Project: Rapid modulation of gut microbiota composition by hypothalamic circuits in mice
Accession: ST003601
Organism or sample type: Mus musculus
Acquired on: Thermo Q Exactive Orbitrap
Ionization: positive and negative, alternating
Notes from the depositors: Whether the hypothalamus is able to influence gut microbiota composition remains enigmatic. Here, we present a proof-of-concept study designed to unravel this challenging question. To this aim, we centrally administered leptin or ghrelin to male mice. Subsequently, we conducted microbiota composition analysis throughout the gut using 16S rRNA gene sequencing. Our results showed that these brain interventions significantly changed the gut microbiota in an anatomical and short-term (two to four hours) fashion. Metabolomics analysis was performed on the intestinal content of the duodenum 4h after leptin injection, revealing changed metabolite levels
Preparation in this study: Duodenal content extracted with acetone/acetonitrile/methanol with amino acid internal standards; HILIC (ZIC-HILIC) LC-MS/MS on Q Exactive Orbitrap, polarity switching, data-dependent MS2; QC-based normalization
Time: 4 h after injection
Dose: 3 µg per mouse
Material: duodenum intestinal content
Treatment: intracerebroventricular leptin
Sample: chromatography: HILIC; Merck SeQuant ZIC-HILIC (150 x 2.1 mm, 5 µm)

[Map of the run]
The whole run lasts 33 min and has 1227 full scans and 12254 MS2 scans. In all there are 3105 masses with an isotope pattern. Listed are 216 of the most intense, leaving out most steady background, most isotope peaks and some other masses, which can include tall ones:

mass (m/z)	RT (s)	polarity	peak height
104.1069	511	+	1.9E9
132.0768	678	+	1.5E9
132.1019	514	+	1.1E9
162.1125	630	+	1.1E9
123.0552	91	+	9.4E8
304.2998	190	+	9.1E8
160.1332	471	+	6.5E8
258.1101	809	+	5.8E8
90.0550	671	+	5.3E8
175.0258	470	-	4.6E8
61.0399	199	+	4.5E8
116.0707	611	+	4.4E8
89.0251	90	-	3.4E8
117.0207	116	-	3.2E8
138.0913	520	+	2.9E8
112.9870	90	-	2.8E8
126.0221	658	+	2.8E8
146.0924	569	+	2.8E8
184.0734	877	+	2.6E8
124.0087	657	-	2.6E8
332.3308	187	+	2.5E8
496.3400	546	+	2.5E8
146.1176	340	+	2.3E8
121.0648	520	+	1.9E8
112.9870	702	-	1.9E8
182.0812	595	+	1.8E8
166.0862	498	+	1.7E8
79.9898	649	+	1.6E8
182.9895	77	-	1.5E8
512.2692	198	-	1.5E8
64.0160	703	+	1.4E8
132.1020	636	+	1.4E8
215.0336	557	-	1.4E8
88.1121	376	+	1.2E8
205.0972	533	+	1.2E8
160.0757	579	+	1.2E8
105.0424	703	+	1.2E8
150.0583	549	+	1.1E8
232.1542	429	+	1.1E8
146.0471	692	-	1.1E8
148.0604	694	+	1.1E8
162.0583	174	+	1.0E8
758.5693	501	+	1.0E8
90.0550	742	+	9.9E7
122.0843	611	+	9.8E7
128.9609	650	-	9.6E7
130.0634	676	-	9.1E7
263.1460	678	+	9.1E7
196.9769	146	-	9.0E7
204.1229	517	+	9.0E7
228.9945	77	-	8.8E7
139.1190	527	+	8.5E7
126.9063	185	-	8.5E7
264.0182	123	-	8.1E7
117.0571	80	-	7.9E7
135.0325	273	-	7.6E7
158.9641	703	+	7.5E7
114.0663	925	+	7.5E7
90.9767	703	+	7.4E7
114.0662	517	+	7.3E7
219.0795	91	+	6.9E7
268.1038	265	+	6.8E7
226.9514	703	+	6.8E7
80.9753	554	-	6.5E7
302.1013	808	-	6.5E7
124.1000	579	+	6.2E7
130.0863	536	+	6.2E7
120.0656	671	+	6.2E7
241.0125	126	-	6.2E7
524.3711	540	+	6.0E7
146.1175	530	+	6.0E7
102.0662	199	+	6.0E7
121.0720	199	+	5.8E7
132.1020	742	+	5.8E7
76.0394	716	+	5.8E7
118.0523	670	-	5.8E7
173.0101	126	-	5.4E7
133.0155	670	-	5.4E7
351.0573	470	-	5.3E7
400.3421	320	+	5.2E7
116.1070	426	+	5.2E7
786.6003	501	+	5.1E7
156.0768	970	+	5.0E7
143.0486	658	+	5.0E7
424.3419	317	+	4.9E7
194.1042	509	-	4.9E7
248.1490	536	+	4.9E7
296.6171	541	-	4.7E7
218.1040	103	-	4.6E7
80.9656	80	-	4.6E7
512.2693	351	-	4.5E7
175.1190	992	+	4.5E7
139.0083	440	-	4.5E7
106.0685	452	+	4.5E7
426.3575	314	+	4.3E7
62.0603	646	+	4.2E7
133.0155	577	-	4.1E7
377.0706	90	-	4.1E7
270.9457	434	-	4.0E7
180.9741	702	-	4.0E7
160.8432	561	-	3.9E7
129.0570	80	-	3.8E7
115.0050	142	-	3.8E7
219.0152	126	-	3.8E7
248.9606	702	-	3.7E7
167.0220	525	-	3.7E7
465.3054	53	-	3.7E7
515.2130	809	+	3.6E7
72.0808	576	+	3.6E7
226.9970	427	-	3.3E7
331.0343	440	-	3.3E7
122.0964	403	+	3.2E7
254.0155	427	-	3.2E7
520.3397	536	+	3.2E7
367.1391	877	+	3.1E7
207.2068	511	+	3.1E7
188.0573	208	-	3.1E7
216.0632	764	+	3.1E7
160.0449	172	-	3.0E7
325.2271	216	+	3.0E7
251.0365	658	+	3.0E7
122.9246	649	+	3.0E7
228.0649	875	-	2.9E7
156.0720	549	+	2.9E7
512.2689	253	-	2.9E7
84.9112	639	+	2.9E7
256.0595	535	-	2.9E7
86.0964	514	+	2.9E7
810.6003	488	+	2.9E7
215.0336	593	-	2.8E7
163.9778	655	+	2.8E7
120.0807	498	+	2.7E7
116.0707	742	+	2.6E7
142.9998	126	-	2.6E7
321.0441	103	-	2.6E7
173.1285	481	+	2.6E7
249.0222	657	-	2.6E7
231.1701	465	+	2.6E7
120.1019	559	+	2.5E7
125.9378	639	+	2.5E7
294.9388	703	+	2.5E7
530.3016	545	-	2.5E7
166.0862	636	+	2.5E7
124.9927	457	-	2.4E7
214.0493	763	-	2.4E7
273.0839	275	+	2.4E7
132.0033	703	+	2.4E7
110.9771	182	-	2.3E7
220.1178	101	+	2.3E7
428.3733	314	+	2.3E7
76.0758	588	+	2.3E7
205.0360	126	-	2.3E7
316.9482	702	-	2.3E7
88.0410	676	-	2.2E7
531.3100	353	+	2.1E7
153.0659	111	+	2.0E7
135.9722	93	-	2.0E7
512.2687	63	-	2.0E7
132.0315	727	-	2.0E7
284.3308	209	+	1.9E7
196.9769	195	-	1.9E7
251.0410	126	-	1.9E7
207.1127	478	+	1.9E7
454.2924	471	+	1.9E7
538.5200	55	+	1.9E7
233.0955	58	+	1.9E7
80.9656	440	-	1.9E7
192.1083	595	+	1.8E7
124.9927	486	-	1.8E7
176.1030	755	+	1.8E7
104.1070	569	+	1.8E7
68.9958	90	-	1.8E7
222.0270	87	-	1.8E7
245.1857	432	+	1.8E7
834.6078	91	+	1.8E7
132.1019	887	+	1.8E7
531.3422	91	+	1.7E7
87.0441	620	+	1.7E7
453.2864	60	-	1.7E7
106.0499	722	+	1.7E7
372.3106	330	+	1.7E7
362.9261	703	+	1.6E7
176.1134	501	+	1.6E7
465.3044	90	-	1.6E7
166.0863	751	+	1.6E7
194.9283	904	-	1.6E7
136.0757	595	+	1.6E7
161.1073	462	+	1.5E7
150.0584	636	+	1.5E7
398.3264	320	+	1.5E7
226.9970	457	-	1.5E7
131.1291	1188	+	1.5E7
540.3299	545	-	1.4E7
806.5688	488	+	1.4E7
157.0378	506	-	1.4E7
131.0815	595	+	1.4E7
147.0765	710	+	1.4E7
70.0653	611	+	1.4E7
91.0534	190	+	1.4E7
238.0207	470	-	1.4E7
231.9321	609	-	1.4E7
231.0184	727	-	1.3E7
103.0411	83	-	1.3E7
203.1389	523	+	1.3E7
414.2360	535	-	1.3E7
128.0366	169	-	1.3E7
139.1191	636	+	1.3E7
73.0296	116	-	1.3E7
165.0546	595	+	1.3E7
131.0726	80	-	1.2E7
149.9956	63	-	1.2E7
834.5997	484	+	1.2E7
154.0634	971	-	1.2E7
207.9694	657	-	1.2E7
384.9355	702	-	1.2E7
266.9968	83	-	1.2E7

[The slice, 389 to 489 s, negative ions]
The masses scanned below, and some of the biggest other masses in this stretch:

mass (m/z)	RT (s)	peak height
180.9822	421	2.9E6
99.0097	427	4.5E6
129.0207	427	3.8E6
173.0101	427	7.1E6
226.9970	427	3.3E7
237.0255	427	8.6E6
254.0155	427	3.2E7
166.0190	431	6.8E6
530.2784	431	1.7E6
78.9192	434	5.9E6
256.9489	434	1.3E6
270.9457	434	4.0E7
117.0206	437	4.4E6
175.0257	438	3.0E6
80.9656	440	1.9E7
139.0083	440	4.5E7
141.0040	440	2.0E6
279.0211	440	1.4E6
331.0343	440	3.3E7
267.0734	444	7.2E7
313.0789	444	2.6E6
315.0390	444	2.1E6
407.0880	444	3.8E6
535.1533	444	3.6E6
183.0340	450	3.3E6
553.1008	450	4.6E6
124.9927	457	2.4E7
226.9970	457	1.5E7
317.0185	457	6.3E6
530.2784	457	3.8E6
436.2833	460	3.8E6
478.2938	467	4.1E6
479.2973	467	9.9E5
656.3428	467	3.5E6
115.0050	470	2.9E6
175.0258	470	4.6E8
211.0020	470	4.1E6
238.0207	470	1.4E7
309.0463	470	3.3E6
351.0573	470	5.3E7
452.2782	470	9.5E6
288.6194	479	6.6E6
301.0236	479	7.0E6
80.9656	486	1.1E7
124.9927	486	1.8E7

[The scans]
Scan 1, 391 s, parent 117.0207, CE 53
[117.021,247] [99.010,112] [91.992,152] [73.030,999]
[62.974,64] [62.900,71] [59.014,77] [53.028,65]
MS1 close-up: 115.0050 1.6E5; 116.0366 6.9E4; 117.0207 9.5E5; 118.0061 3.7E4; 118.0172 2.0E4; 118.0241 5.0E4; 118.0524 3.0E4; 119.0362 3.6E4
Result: Neutral losses: H2O to 99.010. Small ions: 73.030 C3H5O2-, 59.014 C2H3O2-.

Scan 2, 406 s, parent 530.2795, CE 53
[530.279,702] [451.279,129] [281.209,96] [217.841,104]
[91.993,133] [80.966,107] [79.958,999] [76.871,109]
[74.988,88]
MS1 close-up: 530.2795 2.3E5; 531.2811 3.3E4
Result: Likely formula C26H45NO8S ([M-H]-, ion C26H44NO8S-). Confidence 0.77. Class: Steroids and steroid derivatives. This scan alone may not settle the call.
Peaks:
- m/z 80.966 HO3S-
- m/z 530.279 C26H44NO8S- (precursor)

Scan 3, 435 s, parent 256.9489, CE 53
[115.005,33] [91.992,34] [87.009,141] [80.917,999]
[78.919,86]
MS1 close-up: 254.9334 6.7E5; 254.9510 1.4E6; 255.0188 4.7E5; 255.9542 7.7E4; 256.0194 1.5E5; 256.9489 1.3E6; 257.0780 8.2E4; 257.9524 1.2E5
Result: Neutral losses: C6H8O6 to 80.917.

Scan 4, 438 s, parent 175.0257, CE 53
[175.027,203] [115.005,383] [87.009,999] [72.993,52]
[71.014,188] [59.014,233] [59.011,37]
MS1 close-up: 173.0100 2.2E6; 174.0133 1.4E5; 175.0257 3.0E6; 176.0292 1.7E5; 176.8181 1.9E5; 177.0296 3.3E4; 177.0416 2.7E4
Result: Ion formula C6H7O6-; adduct and structure open. Confidence 0.90.
Peaks:
- m/z 59.014 C2H3O2-
- m/z 71.014 C3H3O2-
- m/z 72.993 C2HO3-
- m/z 87.009 C3H3O3- (loss of C3H4O3)
- m/z 175.027 C6H7O6- (precursor)

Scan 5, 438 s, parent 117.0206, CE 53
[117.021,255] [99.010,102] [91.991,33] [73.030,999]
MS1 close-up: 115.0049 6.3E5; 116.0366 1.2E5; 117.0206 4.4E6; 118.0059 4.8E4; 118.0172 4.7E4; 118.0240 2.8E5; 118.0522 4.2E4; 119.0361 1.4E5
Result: Neutral losses: H2O to 99.010, CO2 to 73.030. Small ions: 73.030 C3H5O2-.

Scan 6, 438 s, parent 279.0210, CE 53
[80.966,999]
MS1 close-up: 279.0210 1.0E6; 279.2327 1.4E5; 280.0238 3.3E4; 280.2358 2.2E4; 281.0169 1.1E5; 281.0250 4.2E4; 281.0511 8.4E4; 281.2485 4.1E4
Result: Likely inorganic or metal-containing ion. Confidence 0.65.

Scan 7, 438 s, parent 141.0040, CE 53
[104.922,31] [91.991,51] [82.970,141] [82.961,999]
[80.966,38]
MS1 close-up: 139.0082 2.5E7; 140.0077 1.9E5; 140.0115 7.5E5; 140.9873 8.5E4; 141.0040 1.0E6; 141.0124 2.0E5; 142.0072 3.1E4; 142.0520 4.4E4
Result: Likely inorganic or metal-containing ion. Confidence 0.80.

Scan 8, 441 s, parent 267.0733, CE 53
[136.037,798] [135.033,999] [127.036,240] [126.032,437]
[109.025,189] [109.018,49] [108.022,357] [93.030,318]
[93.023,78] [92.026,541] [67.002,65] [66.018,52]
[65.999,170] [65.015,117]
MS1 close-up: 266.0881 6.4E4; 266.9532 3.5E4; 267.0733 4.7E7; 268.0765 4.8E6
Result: Likely Inosine, O=c1nc[nH]c2c1ncn2C1OC(CO)C(O)C1O (C10H12N4O5, [M-H]-). Confidence 0.72. Class: Purine nucleosides.
Chance of each structure for C10H12N4O5 [M-H]-:
- Inosine, O=c1nc[nH]c2c1ncn2C1OC(CO)C(O)C1O: 72%
- 2-(hydroxymethyl)-5-(7H-purin-6-yloxy)oxolane-3,4-diol, OCC1OC(Oc2ncnc3nc[nH]c23)C(O)C1O: 4%
- not listed: 24%
Peaks:
- m/z 65.015 C3HN2-
- m/z 65.999 C3NO-
- m/z 92.026 C4H2N3-
- m/z 108.022 C6H4O2-•
- m/z 126.032 C6H6O3-•
- m/z 135.033 C7H5NO2-•

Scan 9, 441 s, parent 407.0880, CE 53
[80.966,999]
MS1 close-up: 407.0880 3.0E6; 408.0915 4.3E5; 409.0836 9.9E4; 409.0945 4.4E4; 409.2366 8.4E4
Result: Likely inorganic or metal-containing ion. Confidence 0.80.

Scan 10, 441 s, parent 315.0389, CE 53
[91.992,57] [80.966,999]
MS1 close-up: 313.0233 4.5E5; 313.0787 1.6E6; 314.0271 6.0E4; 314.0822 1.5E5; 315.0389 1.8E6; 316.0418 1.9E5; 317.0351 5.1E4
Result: Ranked ion formulas (unconfirmed): C9H15O10S- 0.22.

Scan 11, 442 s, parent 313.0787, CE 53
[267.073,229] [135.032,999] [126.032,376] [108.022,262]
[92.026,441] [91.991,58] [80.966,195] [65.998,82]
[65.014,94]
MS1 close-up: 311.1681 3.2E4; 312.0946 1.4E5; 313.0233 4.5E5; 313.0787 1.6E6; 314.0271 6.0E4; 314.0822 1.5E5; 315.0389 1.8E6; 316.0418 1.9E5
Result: Appears at about the same time as scan 8, and together they fit one molecule, C10H12N4O5, as [M-H]- there and [M+HCOO]- here. So this ion is probably C11H13N4O7-.
Peaks:
- m/z 65.014 C3HN2-
- m/z 65.998 C3NO-
- m/z 92.026 C4H2N3-
- m/z 108.022 C6H4O2-•
- m/z 126.032 C6H6O3-•
- m/z 135.032 C7H5NO2-•
- m/z 267.073 C10H11N4O5- (loss of CH2O2)

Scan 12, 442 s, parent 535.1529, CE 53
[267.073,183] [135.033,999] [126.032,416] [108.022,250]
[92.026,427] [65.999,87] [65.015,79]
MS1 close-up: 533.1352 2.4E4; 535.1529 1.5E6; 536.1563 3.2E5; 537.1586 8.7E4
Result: Comes out with scan 8, and together they fit one molecule, C10H12N4O5, as [M-H]- there and [2M-H]- here. That would make the ion C20H23N8O10-.
Peaks:
- m/z 65.015 C3HN2-
- m/z 65.999 C3NO-
- m/z 92.026 C4H2N3-
- m/z 108.022 C6H4O2-•
- m/z 126.032 C6H6O3-•
- m/z 135.033 C7H5NO2-•

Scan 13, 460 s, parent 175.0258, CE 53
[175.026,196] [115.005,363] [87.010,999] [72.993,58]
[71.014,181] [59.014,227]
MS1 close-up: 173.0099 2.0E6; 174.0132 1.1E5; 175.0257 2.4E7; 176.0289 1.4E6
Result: Ion formula C6H7O6-; adduct and structure open. Confidence 0.90.
Peaks:
- m/z 59.014 C2H3O2-
- m/z 71.014 C3H3O2-
- m/z 72.993 C2HO3-
- m/z 87.010 C3H3O3- (loss of C3H4O3)
- m/z 175.026 C6H7O6- (precursor)

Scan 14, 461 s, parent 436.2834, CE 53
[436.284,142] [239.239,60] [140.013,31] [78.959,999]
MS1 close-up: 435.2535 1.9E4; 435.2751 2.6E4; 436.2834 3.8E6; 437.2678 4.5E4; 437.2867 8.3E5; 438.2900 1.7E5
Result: Likely formula C21H44NO6P ([M-H]-, ion C21H43NO6P-). Confidence 1.00.
Peaks:
- m/z 78.959 O3P-
- m/z 239.239 C16H31O-
- m/z 436.284 C21H43NO6P- (precursor)

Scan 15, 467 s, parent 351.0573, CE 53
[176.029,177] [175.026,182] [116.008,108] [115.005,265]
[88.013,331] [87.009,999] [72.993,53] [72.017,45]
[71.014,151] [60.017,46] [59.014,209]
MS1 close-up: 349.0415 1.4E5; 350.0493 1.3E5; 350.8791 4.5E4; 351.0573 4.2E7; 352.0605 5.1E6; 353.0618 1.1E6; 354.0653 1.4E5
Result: Ion formula C12H15O12-; adduct and structure open. Confidence 1.00.
Peaks:
- m/z 59.014 C2H3O2-
- m/z 71.014 C3H3O2-
- m/z 72.993 C2HO3-
- m/z 87.009 C3H3O3-

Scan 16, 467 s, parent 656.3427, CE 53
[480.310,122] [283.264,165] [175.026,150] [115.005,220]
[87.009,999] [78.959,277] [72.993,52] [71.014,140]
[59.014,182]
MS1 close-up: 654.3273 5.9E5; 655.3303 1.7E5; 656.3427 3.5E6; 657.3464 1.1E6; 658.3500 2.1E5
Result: Neutral losses: C6H8O6 to 480.310. Small ions: 72.993 C2HO3-, 71.014 C3H3O2-, 59.014 C2H3O2-.

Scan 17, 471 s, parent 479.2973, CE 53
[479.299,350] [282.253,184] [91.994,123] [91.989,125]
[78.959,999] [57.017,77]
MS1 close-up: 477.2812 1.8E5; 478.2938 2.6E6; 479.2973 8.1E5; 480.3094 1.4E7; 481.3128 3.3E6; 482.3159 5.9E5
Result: Likely the lipid LPE 18:1 (C23H46NO7P, [M-H]-). The selected precursor is its M+1 isotope peak. Confidence 0.72.

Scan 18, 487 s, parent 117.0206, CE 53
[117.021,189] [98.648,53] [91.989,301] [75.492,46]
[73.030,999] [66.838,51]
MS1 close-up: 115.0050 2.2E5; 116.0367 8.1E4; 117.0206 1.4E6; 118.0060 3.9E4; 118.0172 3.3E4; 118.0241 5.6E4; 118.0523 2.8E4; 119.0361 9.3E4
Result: Best ion formula, uncertain: C5HN4-. This ion alone may not settle the call.

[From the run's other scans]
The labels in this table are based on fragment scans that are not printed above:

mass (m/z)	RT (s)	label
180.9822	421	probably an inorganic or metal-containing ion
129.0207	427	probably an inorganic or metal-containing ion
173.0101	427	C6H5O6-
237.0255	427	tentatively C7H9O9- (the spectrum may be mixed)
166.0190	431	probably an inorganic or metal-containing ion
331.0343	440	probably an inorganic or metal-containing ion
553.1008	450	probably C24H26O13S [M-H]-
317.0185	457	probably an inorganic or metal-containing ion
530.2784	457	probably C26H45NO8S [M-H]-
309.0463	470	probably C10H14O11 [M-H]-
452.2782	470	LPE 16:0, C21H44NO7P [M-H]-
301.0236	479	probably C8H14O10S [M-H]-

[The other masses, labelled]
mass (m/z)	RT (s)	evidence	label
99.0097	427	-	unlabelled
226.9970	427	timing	probably [M+Cl]- of the molecule that gives 237.0255 (tentatively C6H8O7)
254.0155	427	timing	probably [M+NO3]- of the molecule that gives 237.0255 (tentatively C6H8O7)
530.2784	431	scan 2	probably C26H45NO8S [M-H]-
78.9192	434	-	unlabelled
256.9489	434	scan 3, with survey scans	probably an isotope peak of 254.9509
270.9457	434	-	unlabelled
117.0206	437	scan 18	tentatively C5HN4-
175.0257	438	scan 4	C6H7O6-
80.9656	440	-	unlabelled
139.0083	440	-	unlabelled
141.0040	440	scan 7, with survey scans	probably an isotope peak of 139.0083
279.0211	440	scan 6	probably an inorganic or metal-containing ion
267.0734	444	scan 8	likely Inosine, C10H12N4O5 [M-H]-
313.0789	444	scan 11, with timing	probably [M+HCOO]- of the molecule that gives 267.0734 (likely Inosine)
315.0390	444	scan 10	unlabelled
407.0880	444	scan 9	probably an inorganic or metal-containing ion
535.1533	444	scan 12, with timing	probably [2M-H]- of the molecule that gives 267.0734 (likely Inosine)
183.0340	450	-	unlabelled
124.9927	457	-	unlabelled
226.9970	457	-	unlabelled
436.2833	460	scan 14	probably C21H44NO6P [M-H]-
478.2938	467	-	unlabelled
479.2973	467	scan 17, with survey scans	probably an isotope peak of 478.2938
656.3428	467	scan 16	unlabelled
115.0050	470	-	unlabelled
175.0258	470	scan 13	C6H7O6-, which with 211.0020 and 238.0207 fits [M-H]- of C6H8O6
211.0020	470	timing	probably [M+Cl]- of the molecule that gives 175.0258 (C6H8O6)
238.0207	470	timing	probably [M+NO3]- of the molecule that gives 175.0258 (C6H8O6)
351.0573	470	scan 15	C12H15O12-
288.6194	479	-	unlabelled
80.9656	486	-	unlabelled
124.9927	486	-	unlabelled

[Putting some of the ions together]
- At 427 s, 3 masses probably come from one molecule, C6H8O7: 237.0255 [M+HCOO]-, 226.9970 [M+Cl]- and 254.0155 [M+NO3]-.
- At 444 s, 3 masses probably come from one molecule, likely Inosine (C10H12N4O5): 267.0734 [M-H]-, 313.0789 [M+HCOO]- and 535.1533 [2M-H]-.
- At 470 s, 3 masses probably come from one molecule, C6H8O6: 175.0258 [M-H]-, 211.0020 [M+Cl]- and 238.0207 [M+NO3]-.